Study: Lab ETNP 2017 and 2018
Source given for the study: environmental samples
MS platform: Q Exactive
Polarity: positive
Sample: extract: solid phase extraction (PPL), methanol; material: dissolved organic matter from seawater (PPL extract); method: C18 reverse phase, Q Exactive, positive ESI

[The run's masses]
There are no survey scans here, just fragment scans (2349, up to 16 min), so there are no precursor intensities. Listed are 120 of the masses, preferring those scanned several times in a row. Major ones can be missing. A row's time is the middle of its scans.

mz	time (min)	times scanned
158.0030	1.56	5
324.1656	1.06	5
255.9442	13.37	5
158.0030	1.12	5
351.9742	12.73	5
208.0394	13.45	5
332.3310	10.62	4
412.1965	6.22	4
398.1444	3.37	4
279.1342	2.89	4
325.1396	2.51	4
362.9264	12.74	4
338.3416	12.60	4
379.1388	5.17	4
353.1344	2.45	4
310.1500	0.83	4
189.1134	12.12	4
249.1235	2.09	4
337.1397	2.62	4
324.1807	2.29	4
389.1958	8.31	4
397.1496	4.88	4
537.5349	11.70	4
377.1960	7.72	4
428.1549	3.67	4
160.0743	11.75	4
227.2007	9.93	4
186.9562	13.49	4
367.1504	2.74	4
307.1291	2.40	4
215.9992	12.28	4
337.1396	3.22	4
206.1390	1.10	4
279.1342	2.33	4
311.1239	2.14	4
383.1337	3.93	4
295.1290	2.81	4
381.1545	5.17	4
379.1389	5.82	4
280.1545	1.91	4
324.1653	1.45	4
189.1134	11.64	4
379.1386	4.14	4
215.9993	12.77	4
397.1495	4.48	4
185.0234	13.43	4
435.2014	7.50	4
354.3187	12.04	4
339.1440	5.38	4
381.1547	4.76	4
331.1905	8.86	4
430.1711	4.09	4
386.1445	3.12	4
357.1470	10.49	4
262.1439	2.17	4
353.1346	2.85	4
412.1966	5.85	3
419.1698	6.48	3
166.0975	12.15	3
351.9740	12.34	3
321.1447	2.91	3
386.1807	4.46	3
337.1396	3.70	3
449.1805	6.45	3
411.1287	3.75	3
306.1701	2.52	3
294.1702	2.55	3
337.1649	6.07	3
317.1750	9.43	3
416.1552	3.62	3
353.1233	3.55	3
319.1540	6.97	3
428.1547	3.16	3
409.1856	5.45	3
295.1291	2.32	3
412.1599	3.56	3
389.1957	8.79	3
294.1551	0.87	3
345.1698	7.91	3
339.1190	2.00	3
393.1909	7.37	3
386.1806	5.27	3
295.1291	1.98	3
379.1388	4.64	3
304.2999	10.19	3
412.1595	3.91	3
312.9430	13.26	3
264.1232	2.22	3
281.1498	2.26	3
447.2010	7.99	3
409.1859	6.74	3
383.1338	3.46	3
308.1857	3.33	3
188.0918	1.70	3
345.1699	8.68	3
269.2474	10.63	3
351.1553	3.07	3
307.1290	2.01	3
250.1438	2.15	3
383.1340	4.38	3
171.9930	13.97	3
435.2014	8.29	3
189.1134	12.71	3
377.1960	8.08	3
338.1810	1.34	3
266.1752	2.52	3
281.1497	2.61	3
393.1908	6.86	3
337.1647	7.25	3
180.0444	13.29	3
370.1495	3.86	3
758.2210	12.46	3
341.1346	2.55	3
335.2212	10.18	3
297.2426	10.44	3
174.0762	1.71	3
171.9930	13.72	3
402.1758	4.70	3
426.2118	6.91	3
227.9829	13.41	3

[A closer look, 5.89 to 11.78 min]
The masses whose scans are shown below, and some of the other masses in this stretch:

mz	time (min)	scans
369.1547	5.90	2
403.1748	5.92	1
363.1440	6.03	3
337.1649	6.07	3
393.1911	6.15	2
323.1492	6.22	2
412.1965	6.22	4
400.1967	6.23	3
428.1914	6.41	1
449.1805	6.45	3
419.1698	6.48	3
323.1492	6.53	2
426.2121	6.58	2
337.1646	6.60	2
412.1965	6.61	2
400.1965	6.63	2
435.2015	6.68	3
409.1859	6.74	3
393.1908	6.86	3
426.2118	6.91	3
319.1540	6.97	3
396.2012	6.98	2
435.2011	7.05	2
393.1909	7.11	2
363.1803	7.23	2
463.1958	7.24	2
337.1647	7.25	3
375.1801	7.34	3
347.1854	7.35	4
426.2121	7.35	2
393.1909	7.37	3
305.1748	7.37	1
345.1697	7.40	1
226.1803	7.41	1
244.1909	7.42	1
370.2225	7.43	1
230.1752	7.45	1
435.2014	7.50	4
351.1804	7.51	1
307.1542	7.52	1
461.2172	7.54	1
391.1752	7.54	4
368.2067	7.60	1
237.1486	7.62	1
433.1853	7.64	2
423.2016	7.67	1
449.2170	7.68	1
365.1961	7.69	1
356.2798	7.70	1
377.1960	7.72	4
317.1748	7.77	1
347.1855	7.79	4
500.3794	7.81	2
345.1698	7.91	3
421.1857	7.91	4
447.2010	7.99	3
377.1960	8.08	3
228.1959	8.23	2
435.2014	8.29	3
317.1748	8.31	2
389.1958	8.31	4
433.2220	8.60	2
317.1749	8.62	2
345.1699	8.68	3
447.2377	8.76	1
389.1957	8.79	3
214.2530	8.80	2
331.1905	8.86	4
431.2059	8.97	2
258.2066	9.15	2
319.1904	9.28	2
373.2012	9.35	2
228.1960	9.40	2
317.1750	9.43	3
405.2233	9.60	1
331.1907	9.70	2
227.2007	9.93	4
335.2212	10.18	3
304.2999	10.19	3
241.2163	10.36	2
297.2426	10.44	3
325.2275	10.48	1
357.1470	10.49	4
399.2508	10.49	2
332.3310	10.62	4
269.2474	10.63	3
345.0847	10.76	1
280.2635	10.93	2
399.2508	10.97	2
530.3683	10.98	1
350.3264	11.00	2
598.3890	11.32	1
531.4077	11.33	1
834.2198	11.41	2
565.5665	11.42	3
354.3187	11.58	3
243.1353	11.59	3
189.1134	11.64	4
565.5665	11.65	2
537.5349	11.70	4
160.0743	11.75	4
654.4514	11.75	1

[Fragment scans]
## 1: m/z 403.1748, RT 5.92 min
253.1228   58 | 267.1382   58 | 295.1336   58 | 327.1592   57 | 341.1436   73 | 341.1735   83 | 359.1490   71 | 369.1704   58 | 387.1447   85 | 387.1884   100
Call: Ion formula probably C22H27O7+. Another ion of the same compound would help confirm this.
Peak assignments: 253.1228 C17H17O2+ | 267.1382 C18H19O2+ | 295.1336 C19H19O3+ | 327.1592 C20H23O4+ loss of C2H4O3 | 359.1490 C20H23O6+ loss of C2H4O | 387.1447 C21H23O7+ loss of CH4

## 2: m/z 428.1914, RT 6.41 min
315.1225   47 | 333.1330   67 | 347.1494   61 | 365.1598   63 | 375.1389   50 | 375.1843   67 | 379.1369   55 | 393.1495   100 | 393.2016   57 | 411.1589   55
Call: Ion C20H30NO9+, likely [M+NH4]+ of C20H26O9; structure open.
Peak assignments: 315.1225 C18H19O5+ | 333.1330 C18H21O6+ | 347.1494 C19H23O6+ | 365.1598 C19H25O7+ loss of CH5NO2

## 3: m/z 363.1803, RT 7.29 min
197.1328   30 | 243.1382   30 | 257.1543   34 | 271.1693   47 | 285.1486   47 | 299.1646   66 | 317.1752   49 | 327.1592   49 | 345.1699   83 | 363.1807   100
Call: Ion formula C20H27O6+; adduct and structure open.
Peak assignments: 197.1328 C15H17+ | 243.1382 C16H19O2+ | 257.1543 C17H21O2+ | 271.1693 C18H23O2+ loss of C2H4O4 | 285.1486 C18H21O3+ loss of C2H6O3 | 299.1646 C19H23O3+ loss of CH2O2 + H2O | 317.1752 C19H25O4+ loss of CH2O2 | 327.1592 C20H23O4+ loss of 2 H2O | 345.1699 C20H25O5+ loss of H2O | 363.1807 precursor

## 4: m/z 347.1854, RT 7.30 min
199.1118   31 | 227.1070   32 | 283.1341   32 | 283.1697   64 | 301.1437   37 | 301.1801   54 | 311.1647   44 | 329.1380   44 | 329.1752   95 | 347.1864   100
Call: Ion formula C20H27O5+; adduct and structure open.
Peak assignments: 199.1118 C14H15O+ | 227.1070 C15H15O2+ | 283.1341 C18H19O3+ | 283.1697 C19H23O2+ loss of CH2O2 + H2O | 301.1437 C18H21O4+ loss of C2H6O | 301.1801 C19H25O3+ loss of CH2O2 | 311.1647 C20H23O3+ loss of 2 H2O | 329.1752 C20H25O4+ loss of H2O | 347.1864 precursor

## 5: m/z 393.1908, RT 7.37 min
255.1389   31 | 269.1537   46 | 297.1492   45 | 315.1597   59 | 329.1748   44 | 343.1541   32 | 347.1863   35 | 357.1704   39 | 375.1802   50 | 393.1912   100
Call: Ion C21H29O7+, likely [M+H]+ of C21H28O7; structure open.
Peak assignments: 255.1389 C17H19O2+ | 269.1537 C18H21O2+ | 297.1492 C19H21O3+ | 315.1597 C19H23O4+ loss of C2H6O3 | 329.1748 C20H25O4+ loss of CH2O2 + H2O | 343.1541 C20H23O5+ | 347.1863 C20H27O5+ loss of CH2O2 | 357.1704 C21H25O5+ loss of 2 H2O | 375.1802 C21H27O6+ loss of H2O | 393.1912 precursor

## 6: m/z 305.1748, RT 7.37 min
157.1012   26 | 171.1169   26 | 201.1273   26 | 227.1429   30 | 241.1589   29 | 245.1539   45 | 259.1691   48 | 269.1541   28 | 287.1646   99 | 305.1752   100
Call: Ion formula C18H25O4+; adduct and structure open.
Peak assignments: 157.1012 C12H13+ | 171.1169 C13H15+ | 201.1273 C14H17O+ | 227.1429 C16H19O+ loss of C2H6O3 | 241.1589 C17H21O+ loss of CH2O2 + H2O | 245.1539 C16H21O2+ loss of C2H4O2 | 259.1691 C17H23O2+ loss of CH2O2 | 269.1541 C18H21O2+ loss of 2 H2O | 287.1646 C18H23O3+ loss of H2O | 305.1752 precursor
Ranked candidates for C18H24O4 [M+H]+: C=C1CCC(C2CC(=O)OC2=O)C(=O)CCC2C1CC2(C)C (0.20) | CC1CCC2C3=C1C(=O)OC3(O)C1(C)CC(=O)CC1CC2C (0.10) | CC12CC3(C)CC4(C=CC(=O)C(C)(CCC(=O)O)C4C3O1)C2 (0.09) | CC1=CC(=O)C(C)(CCC(=O)O)C2C3CC4CC12CC4(C)O3 (0.05) | other (0.56)

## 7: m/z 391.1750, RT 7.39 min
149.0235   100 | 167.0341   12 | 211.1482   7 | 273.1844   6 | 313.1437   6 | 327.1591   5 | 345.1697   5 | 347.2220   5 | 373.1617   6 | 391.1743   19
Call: Ion formula C21H27O7+; adduct and structure open.
Peak assignments: 149.0235 C8H5O3+ | 167.0341 C8H7O4+ | 211.1482 C16H19+ | 273.1844 C18H25O2+ | 313.1437 C19H21O4+ loss of C2H6O3 | 327.1591 C20H23O4+ loss of CH2O2 + H2O | 345.1697 C20H25O5+ loss of CH2O2 | 391.1743 precursor

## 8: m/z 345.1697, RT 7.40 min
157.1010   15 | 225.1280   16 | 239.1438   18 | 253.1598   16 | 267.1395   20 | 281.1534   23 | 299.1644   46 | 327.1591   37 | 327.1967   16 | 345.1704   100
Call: Ion formula C20H25O5+; adduct and structure open.
Peak assignments: 157.1010 C12H13+ | 225.1280 C16H17O+ | 239.1438 C17H19O+ | 253.1598 C18H21O+ loss of C2H4O4 | 281.1534 C19H21O2+ loss of CH2O2 + H2O | 299.1644 C19H23O3+ loss of CH2O2 | 327.1591 C20H23O4+ loss of H2O | 345.1704 precursor

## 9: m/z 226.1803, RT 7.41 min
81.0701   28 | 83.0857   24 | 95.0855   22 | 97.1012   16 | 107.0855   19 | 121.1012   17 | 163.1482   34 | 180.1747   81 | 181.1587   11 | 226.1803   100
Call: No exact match. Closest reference: Brassylic acid, O=C(O)CCCCCCCCCCCC(=O)O ([M+H-H2O]+ 227.1642), shifted by -0.9840 (+HN -O). That gives C13H24NO2+. Likely change: O replaced by NH (such as acid to amide). The formula is firmer than the structure.
Peak assignments: 81.0701 C6H9+ | 83.0857 C6H11+ | 95.0855 C7H11+ | 97.1012 C7H13+ | 107.0855 C8H11+ | 121.1012 C9H13+ | 163.1482 C12H19+ loss of CH5NO2 | 180.1747 C12H22N+ loss of CH2O2 | 181.1587 C12H21O+ loss of CH3NO | 226.1803 precursor

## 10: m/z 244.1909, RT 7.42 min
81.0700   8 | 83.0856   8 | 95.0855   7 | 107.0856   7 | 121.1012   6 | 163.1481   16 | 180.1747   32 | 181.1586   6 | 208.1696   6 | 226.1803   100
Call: Ion C13H26NO3+, likely [M+H]+ of C13H25NO3; structure open. Likely class: Fatty Acyls.
Peak assignments: 81.0700 C6H9+ | 83.0856 C6H11+ | 95.0855 C7H11+ | 107.0856 C8H11+ | 121.1012 C9H13+ | 163.1481 C12H19+ | 180.1747 C12H22N+ loss of CH2O2 + H2O | 181.1586 C12H21O+ loss of CH5NO2 | 208.1696 C13H22NO+ loss of 2 H2O | 226.1803 C13H24NO2+ loss of H2O
Ranked candidates for C13H25NO3 [M+H]+: 13-amino-13-oxotridecanoic acid, NC(=O)CCCCCCCCCCCC(=O)O (in silico) (0.21) | other (0.79)

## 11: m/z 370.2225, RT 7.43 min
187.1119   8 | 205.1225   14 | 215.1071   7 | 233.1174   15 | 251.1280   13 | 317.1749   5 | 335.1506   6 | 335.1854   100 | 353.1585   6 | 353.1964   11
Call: Ion C19H32NO6+, likely [M+NH4]+ of C19H28O6; structure open.
Peak assignments: 187.1119 C13H15O+ | 205.1225 C13H17O2+ | 251.1280 C14H19O4+ | 317.1749 C19H25O4+ loss of 2 H2O + NH3 | 335.1854 C19H27O5+ loss of H2O + NH3 | 353.1964 C19H29O6+ loss of NH3

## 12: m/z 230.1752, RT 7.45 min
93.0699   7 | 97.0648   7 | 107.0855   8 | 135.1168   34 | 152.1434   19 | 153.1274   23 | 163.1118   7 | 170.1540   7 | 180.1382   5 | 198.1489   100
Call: Ion C12H24NO3+, likely [M+H]+ of C12H23NO3; structure open. Likely class: Fatty Acyls.
Peak assignments: 93.0699 C7H9+ | 97.0648 C6H9O+ | 107.0855 C8H11+ | 135.1168 C10H15+ | 152.1434 C10H18N+ loss of C2H6O3 | 153.1274 C10H17O+ loss of C2H7NO2 | 163.1118 C11H15O+ | 170.1540 C10H20NO+ loss of C2H4O2 | 180.1382 C11H18NO+ | 198.1489 C11H20NO2+ loss of CH4O

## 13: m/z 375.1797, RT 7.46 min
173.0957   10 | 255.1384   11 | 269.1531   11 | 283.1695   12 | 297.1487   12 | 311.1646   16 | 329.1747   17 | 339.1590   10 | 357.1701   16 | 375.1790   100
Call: Ion formula C21H27O6+; adduct and structure open.
Peak assignments: 173.0957 C12H13O+ | 255.1384 C17H19O2+ | 269.1531 C18H21O2+ | 283.1695 C19H23O2+ loss of C2H4O4 | 297.1487 C19H21O3+ loss of C2H6O3 | 311.1646 C20H23O3+ loss of CH2O2 + H2O | 329.1747 C20H25O4+ loss of CH2O2 | 339.1590 C21H23O4+ loss of 2 H2O | 357.1701 C21H25O5+ loss of H2O | 375.1790 precursor

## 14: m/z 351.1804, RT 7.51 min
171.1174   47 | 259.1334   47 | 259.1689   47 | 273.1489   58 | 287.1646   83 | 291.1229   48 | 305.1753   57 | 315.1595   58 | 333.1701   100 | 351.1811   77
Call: Ion C19H27O6+, likely [M+H]+ of C19H26O6; structure open.
Peak assignments: 171.1174 C13H15+ | 259.1334 C16H19O3+ loss of C3H8O3 | 259.1689 C17H23O2+ loss of C2H4O4 | 273.1489 C17H21O3+ loss of C2H6O3 | 287.1646 C18H23O3+ loss of CH2O2 + H2O | 291.1229 C16H19O5+ loss of C3H8O | 305.1753 C18H25O4+ loss of CH2O2 | 315.1595 C19H23O4+ loss of 2 H2O | 333.1701 C19H25O5+ loss of H2O | 351.1811 precursor

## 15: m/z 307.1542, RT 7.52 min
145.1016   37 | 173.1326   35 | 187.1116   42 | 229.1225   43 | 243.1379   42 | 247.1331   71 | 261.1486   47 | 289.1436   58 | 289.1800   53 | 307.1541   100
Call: Ion formula C17H23O5+; adduct and structure open.
Peak assignments: 145.1016 C11H13+ | 173.1326 C13H17+ | 187.1116 C13H15O+ | 229.1225 C15H17O2+ loss of C2H6O3 | 243.1379 C16H19O2+ loss of CH2O2 + H2O | 247.1331 C15H19O3+ loss of C2H4O2 | 261.1486 C16H21O3+ loss of CH2O2 | 289.1436 C17H21O4+ loss of H2O | 307.1541 precursor

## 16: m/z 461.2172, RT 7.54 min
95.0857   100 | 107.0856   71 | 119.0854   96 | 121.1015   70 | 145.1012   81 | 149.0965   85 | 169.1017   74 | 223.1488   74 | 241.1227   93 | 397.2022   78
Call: Ion formula C25H33O8+; adduct and structure open.
Peak assignments: 95.0857 C7H11+ | 107.0856 C8H11+ | 119.0854 C9H11+ | 121.1015 C9H13+ | 145.1012 C11H13+ | 149.0965 C10H13O+ | 169.1017 C13H13+ | 223.1488 C17H19+ | 241.1227 C16H17O2+ | 397.2022 C24H29O5+ loss of CH2O2 + H2O

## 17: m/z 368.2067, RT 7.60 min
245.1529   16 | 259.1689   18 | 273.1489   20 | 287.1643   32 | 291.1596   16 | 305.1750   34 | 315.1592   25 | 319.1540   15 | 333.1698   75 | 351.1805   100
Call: Ion C19H30NO6+, likely [M+NH4]+ of C19H26O6; structure open.
Peak assignments: 245.1529 C16H21O2+ | 259.1689 C17H23O2+ | 273.1489 C17H21O3+ | 287.1643 C18H23O3+ | 291.1596 C17H23O4+ loss of C2H7NO2 | 305.1750 C18H25O4+ loss of CH5NO2 | 315.1592 C19H23O4+ loss of 2 H2O + NH3 | 319.1540 C18H23O5+ | 333.1698 C19H25O5+ loss of H2O + NH3 | 351.1805 C19H27O6+ loss of NH3

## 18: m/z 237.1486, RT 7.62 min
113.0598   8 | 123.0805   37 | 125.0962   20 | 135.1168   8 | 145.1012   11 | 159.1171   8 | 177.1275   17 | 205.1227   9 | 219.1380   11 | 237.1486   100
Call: Ion C14H21O3+, likely [M+H]+ of C14H20O3; structure open.
Peak assignments: 113.0598 C6H9O2+ | 123.0805 C8H11O+ | 125.0962 C8H13O+ | 135.1168 C10H15+ | 145.1012 C11H13+ loss of C3H8O3 | 159.1171 C12H15+ loss of C2H6O3 | 177.1275 C12H17O+ loss of C2H4O2 | 205.1227 C13H17O2+ loss of CH4O | 219.1380 C14H19O2+ loss of H2O | 237.1486 precursor

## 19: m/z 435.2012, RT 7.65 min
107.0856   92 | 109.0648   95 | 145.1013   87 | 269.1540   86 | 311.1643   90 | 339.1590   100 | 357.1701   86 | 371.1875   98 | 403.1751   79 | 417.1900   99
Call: Ion formula C23H31O8+; adduct and structure open.
Peak assignments: 107.0856 C8H11+ | 109.0648 C7H9O+ | 145.1013 C11H13+ | 269.1540 C18H21O2+ | 311.1643 C20H23O3+ | 339.1590 C21H23O4+ | 357.1701 C21H25O5+ loss of C2H6O3 | 403.1751 C22H27O7+ loss of CH4O | 417.1900 C23H29O7+ loss of H2O

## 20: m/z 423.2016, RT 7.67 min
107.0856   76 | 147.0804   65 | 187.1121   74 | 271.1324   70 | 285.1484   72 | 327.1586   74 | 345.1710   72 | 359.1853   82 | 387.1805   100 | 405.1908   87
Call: Ion C22H31O8+, likely [M+H]+ of C22H30O8; structure open.
Peak assignments: 107.0856 C8H11+ | 147.0804 C10H11O+ | 187.1121 C13H15O+ | 271.1324 C17H19O3+ | 285.1484 C18H21O3+ | 327.1586 C20H23O4+ | 345.1710 C20H25O5+ loss of C2H6O3 | 359.1853 C21H27O5+ loss of CH2O2 + H2O | 387.1805 C22H27O6+ loss of 2 H2O | 405.1908 C22H29O7+ loss of H2O

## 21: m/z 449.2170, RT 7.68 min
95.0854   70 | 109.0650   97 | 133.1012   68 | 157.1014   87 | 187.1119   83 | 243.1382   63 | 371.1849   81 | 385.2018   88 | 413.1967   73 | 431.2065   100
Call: Ion C24H33O8+, likely [M+H]+ of C24H32O8; structure open.
Peak assignments: 95.0854 C7H11+ | 109.0650 C7H9O+ | 133.1012 C10H13+ | 157.1014 C12H13+ | 187.1119 C13H15O+ | 243.1382 C16H19O2+ | 371.1849 C22H27O5+ loss of C2H6O3 | 385.2018 C23H29O5+ loss of CH2O2 + H2O | 413.1967 C24H29O6+ loss of 2 H2O | 431.2065 C24H31O7+ loss of H2O

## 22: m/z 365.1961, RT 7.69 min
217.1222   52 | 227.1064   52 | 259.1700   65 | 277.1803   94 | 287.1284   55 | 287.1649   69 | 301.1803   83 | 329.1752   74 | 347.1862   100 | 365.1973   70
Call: Ion C20H29O6+, likely [M+H]+ of C20H28O6; structure open.
Peak assignments: 217.1222 C14H17O2+ | 259.1700 C17H23O2+ | 277.1803 C17H25O3+ loss of C3H4O3 | 287.1284 C17H19O4+ | 287.1649 C18H23O3+ loss of C2H6O3 | 301.1803 C19H25O3+ loss of CH2O2 + H2O | 329.1752 C20H25O4+ loss of 2 H2O | 347.1862 C20H27O5+ loss of H2O | 365.1973 precursor

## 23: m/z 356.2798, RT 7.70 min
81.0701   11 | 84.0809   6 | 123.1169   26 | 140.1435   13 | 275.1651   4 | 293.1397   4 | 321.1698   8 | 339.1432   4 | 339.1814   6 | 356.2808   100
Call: Ion C20H38NO4+, likely [M+H]+ of C20H37NO4; structure open. Likely class: Fatty Acyls.
Peak assignments: 81.0701 C6H9+ | 84.0809 C5H10N+ | 123.1169 C9H15+ | 140.1435 C9H18N+ | 356.2808 precursor

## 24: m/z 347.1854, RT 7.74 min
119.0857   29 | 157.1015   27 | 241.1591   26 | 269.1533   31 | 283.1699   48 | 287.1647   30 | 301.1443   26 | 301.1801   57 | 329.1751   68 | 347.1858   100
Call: Ion formula C20H27O5+; adduct and structure open.
Peak assignments: 119.0857 C9H11+ | 157.1015 C12H13+ | 241.1591 C17H21O+ | 269.1533 C18H21O2+ loss of C2H6O3 | 283.1699 C19H23O2+ loss of CH2O2 + H2O | 287.1647 C18H23O3+ loss of C2H4O2 | 301.1443 C18H21O4+ loss of C2H6O | 301.1801 C19H25O3+ loss of CH2O2 | 329.1751 C20H25O4+ loss of H2O | 347.1858 precursor

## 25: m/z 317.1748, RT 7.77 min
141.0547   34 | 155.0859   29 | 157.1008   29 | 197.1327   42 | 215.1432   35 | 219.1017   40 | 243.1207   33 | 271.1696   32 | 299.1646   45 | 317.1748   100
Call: Ion formula C19H25O4+; adduct and structure open.
Peak assignments: 141.0547 C7H9O3+ | 155.0859 C12H11+ | 157.1008 C12H13+ | 197.1327 C15H17+ | 215.1432 C15H19O+ | 219.1017 C13H15O3+ loss of C6H10O | 271.1696 C18H23O2+ loss of CH2O2 | 299.1646 C19H23O3+ loss of H2O | 317.1748 precursor

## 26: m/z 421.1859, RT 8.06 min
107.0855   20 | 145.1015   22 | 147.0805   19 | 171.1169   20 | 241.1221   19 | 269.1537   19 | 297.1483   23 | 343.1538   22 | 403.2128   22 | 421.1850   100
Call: Ion C22H29O8+, likely [M+H]+ of C22H28O8; structure open.
Peak assignments: 107.0855 C8H11+ | 145.1015 C11H13+ | 147.0805 C10H11O+ | 171.1169 C13H15+ | 241.1221 C16H17O2+ | 269.1537 C18H21O2+ | 297.1483 C19H21O3+ | 343.1538 C20H23O5+ loss of C2H6O3 | 421.1850 precursor

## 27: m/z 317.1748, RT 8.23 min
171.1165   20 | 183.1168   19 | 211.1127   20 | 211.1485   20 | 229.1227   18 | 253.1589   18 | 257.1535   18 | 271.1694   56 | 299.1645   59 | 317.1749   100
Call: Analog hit: Psilostachyin B | C=C1C(=O)OC2C1CCC(C)=C1CCC(=O)OC12C | [M+H]+ | delta +54.0470 | +C4H6. Likely C19H24O4, observed as [M+H]+. Treat the relationship as a lead only.
Peak assignments: 171.1165 C13H15+ | 183.1168 C14H15+ | 211.1485 C16H19+ | 229.1227 C15H17O2+ loss of C4H8O2 | 253.1589 C18H21O+ loss of CH2O2 + H2O | 257.1535 C17H21O2+ loss of C2H4O2 | 271.1694 C18H23O2+ loss of CH2O2 | 299.1645 C19H23O3+ loss of H2O | 317.1749 precursor

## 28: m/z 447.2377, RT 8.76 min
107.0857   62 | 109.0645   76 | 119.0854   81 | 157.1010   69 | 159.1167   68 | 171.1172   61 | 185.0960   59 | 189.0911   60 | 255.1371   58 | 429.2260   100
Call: Ion formula C25H35O7+; adduct and structure open.
Peak assignments: 107.0857 C8H11+ | 109.0645 C7H9O+ | 119.0854 C9H11+ | 157.1010 C12H13+ | 159.1167 C12H15+ | 171.1172 C13H15+ | 185.0960 C13H13O+ | 189.0911 C12H13O2+ | 429.2260 C25H33O6+ loss of H2O

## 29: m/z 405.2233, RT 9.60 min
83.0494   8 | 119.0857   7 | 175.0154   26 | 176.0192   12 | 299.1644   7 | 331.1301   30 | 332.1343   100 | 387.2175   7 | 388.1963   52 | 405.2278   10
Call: C18H33N2O8+ fits the precursor's mass; [M+H]+ of C18H32N2O8. Structure not assigned.
Peak assignments: 83.0494 C5H7O+ | 119.0857 C9H11+ | 332.1343 C14H22NO8+ loss of C4H11N | 388.1963 C18H30NO8+ loss of NH3 | 405.2278 precursor

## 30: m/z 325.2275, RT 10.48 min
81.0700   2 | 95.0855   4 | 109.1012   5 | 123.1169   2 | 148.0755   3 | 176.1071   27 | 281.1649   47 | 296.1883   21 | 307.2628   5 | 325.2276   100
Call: Ion formula C21H29N2O+; adduct and structure open. Likely class: Benzene and substituted derivatives.
Peak assignments: 81.0700 C6H9+ | 95.0855 C7H11+ | 109.1012 C8H13+ | 123.1169 C9H15+ | 148.0755 C9H10NO+ | 176.1071 C11H14NO+ | 281.1649 C18H21N2O+ loss of C3H8 | 296.1883 C19H24N2O+• | 325.2276 precursor

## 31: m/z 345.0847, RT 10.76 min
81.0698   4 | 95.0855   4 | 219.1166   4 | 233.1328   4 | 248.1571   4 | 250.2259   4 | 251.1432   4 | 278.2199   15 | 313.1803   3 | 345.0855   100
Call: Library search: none. No confident formula. By mass alone: 95.0855 C7H11+, 81.0698 C6H9+.

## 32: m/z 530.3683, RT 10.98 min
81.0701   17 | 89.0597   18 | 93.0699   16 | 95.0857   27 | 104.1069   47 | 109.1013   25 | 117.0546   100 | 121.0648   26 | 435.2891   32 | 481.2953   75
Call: Ion formula C28H52NO8+; adduct and structure open.
Peak assignments: 81.0701 C6H9+ | 93.0699 C7H9+ | 95.0857 C7H11+ | 109.1013 C8H13+ | 117.0546 C5H9O3+ | 121.0648 C8H9O+

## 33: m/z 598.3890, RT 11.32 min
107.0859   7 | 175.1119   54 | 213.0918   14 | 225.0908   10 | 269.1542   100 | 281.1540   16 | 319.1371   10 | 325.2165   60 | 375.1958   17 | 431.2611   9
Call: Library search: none. No confident formula. By mass alone: 107.0859 C8H11+.

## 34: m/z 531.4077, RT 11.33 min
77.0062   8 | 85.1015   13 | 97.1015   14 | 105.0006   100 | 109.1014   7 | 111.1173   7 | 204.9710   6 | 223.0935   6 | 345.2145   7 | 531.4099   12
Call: Ion C30H59O5S+, likely [M+H]+ of C30H58O5S; structure open. Likely class: Carboxylic acids and derivatives.
Peak assignments: 77.0062 C2H5OS+ | 85.1015 C6H13+ | 97.1015 C7H13+ | 105.0006 C3H5O2S+ | 109.1014 C8H13+ | 111.1173 C8H15+ | 531.4099 precursor

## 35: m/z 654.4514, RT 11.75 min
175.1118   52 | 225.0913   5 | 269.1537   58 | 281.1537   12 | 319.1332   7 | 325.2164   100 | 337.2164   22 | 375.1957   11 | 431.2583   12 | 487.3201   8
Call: [M+NH4]+ of C43H56O4; a weak lead is CC(C)(C)c1ccc(O)c(Cc2cc(C(C)(C)C)cc(Cc3cc(C(C)(C)C)cc(Cc4cc(C(C)(C)C)ccc4O)c3O)c2O)c1 or something close to it. Likely class: Benzene and substituted derivatives.
Peak assignments: 175.1118 C12H15O+ | 225.0913 C15H13O2+ | 269.1537 C18H21O2+ | 281.1537 C19H21O2+ | 319.1332 C21H19O3+ | 325.2164 C22H29O2+ | 337.2164 C23H29O2+ | 375.1957 C25H27O3+ | 431.2583 C29H35O3+ | 487.3201 C33H43O3+
Ranked candidates for C43H56O4 [M+NH4]+: CC(C)(C)c1ccc(O)c(Cc2cc(C(C)(C)C)cc(Cc3cc(C(C)(C)C)cc(Cc4cc(C(C)(C)C)ccc4O)c3O)c2O)c1 (0.28) | CC(C)(C)c1cc(Cc2ccc(O)c(C(C)(C)C)c2)c(O)c(Cc2cc(C(C)(C)C)cc(Cc3ccc(O)c(C(C)(C)C)c3)c2O)c1 (0.06) | CC(C)(C)c1cc(C(c2ccc(O)c(C(C)(C)C)c2)C(C)(c2ccc(O)c(C(C)(C)C)c2)c2ccc(O)c(C(C)(C)C)c2)ccc1O (0.04) | other (0.62)

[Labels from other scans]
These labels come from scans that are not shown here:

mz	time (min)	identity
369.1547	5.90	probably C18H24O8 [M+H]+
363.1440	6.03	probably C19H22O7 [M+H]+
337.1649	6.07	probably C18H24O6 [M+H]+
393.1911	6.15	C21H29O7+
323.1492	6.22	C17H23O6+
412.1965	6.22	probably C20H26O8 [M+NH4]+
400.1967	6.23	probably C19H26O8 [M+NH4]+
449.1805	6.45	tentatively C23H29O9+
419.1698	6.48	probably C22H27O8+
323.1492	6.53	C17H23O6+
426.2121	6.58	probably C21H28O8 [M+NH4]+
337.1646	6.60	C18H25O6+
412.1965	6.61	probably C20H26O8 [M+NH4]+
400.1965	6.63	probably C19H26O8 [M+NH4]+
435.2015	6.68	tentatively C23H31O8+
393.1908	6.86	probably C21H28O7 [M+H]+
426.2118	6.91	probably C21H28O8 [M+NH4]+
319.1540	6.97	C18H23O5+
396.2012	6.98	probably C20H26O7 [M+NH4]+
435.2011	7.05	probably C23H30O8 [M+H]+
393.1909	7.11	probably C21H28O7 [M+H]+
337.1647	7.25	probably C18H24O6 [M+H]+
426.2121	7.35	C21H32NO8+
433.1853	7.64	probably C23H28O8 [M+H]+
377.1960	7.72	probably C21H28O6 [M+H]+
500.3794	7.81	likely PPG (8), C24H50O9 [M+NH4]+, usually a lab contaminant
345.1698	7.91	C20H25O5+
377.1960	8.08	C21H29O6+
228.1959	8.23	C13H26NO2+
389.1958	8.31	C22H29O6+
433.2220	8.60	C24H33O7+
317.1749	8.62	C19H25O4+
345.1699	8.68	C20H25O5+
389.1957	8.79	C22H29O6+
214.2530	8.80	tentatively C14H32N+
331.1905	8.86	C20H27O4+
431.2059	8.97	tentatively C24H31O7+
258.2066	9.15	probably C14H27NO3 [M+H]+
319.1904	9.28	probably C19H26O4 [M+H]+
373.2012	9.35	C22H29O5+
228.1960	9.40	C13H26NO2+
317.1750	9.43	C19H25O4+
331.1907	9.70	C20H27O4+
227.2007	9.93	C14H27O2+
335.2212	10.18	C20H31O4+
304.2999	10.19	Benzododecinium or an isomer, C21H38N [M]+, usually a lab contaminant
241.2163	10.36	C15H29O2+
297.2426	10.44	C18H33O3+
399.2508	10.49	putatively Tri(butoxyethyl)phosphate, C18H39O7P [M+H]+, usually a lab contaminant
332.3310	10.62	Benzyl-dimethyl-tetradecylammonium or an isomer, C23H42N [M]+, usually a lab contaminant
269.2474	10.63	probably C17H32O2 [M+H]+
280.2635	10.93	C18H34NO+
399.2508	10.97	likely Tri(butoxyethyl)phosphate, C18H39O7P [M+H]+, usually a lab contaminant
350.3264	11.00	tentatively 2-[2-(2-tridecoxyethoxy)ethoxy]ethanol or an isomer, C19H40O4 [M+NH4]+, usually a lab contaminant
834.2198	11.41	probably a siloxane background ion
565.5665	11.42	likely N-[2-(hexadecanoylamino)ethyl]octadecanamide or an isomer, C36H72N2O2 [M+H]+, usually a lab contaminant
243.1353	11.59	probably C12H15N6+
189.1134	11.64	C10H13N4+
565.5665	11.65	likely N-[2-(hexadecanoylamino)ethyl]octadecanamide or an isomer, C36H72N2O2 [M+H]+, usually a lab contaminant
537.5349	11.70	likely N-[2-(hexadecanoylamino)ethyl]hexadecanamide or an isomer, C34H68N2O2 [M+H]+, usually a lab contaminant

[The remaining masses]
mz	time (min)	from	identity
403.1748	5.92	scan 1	tentatively C22H27O7+
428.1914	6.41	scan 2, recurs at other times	probably C20H26O9 [M+NH4]+ (perhaps background, or a peak's tail)
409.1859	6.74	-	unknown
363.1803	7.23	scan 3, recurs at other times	C20H27O6+ (perhaps background, or a peak's tail)
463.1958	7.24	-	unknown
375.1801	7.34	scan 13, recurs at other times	C21H27O6+ (perhaps background, or a peak's tail)
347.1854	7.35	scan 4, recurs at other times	C20H27O5+ (perhaps background, or a peak's tail)
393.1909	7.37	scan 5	probably C21H28O7 [M+H]+
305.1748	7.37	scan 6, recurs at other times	C18H25O4+ (perhaps background, or a peak's tail)
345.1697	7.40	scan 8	C20H25O5+
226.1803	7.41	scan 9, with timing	probably [M+H-H2O]+ of the molecule that gives 244.1909 (C13H25NO3)
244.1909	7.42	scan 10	probably C13H25NO3 [M+H]+
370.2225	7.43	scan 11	probably C19H28O6 [M+NH4]+
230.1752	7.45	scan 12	probably C12H23NO3 [M+H]+
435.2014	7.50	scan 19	C23H31O8+
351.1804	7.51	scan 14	probably C19H26O6 [M+H]+
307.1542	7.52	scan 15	C17H23O5+
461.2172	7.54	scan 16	C25H33O8+
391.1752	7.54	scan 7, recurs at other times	C21H27O7+ (perhaps background, or a peak's tail)
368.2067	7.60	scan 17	probably C19H26O6 [M+NH4]+
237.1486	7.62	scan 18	probably C14H20O3 [M+H]+
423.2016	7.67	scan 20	probably C22H30O8 [M+H]+
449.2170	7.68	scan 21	probably C24H32O8 [M+H]+
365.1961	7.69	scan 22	probably C20H28O6 [M+H]+
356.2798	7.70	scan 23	probably C20H37NO4 [M+H]+
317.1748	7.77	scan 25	C19H25O4+
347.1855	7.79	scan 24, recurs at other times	C20H27O5+ (perhaps background, or a peak's tail)
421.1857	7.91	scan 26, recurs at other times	probably C22H28O8 [M+H]+ (perhaps background, or a peak's tail)
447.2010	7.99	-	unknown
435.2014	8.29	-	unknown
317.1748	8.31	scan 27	probably C19H24O4 [M+H]+
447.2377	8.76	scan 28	C25H35O7+
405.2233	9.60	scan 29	probably C18H32N2O8 [M+H]+
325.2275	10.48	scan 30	C21H29N2O+
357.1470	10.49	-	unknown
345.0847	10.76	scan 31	unknown
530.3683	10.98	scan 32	C28H52NO8+
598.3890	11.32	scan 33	unknown
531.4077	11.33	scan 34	probably C30H58O5S [M+H]+
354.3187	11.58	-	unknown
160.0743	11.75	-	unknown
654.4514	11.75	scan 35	tentatively CC(C)(C)c1ccc(O)c(Cc2cc(C(C)(C)C)cc(Cc3cc(C(C)(C)C)cc(Cc4cc(C(C)(C)C)ccc4O)c3O)c2O)c1 or an isomer, C43H56O4 [M+NH4]+, usually a lab contaminant

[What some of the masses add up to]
- At 7.42 min, 2 masses probably come from one molecule, C13H25NO3: 244.1909 [M+H]+ and 226.1803 [M+H-H2O]+.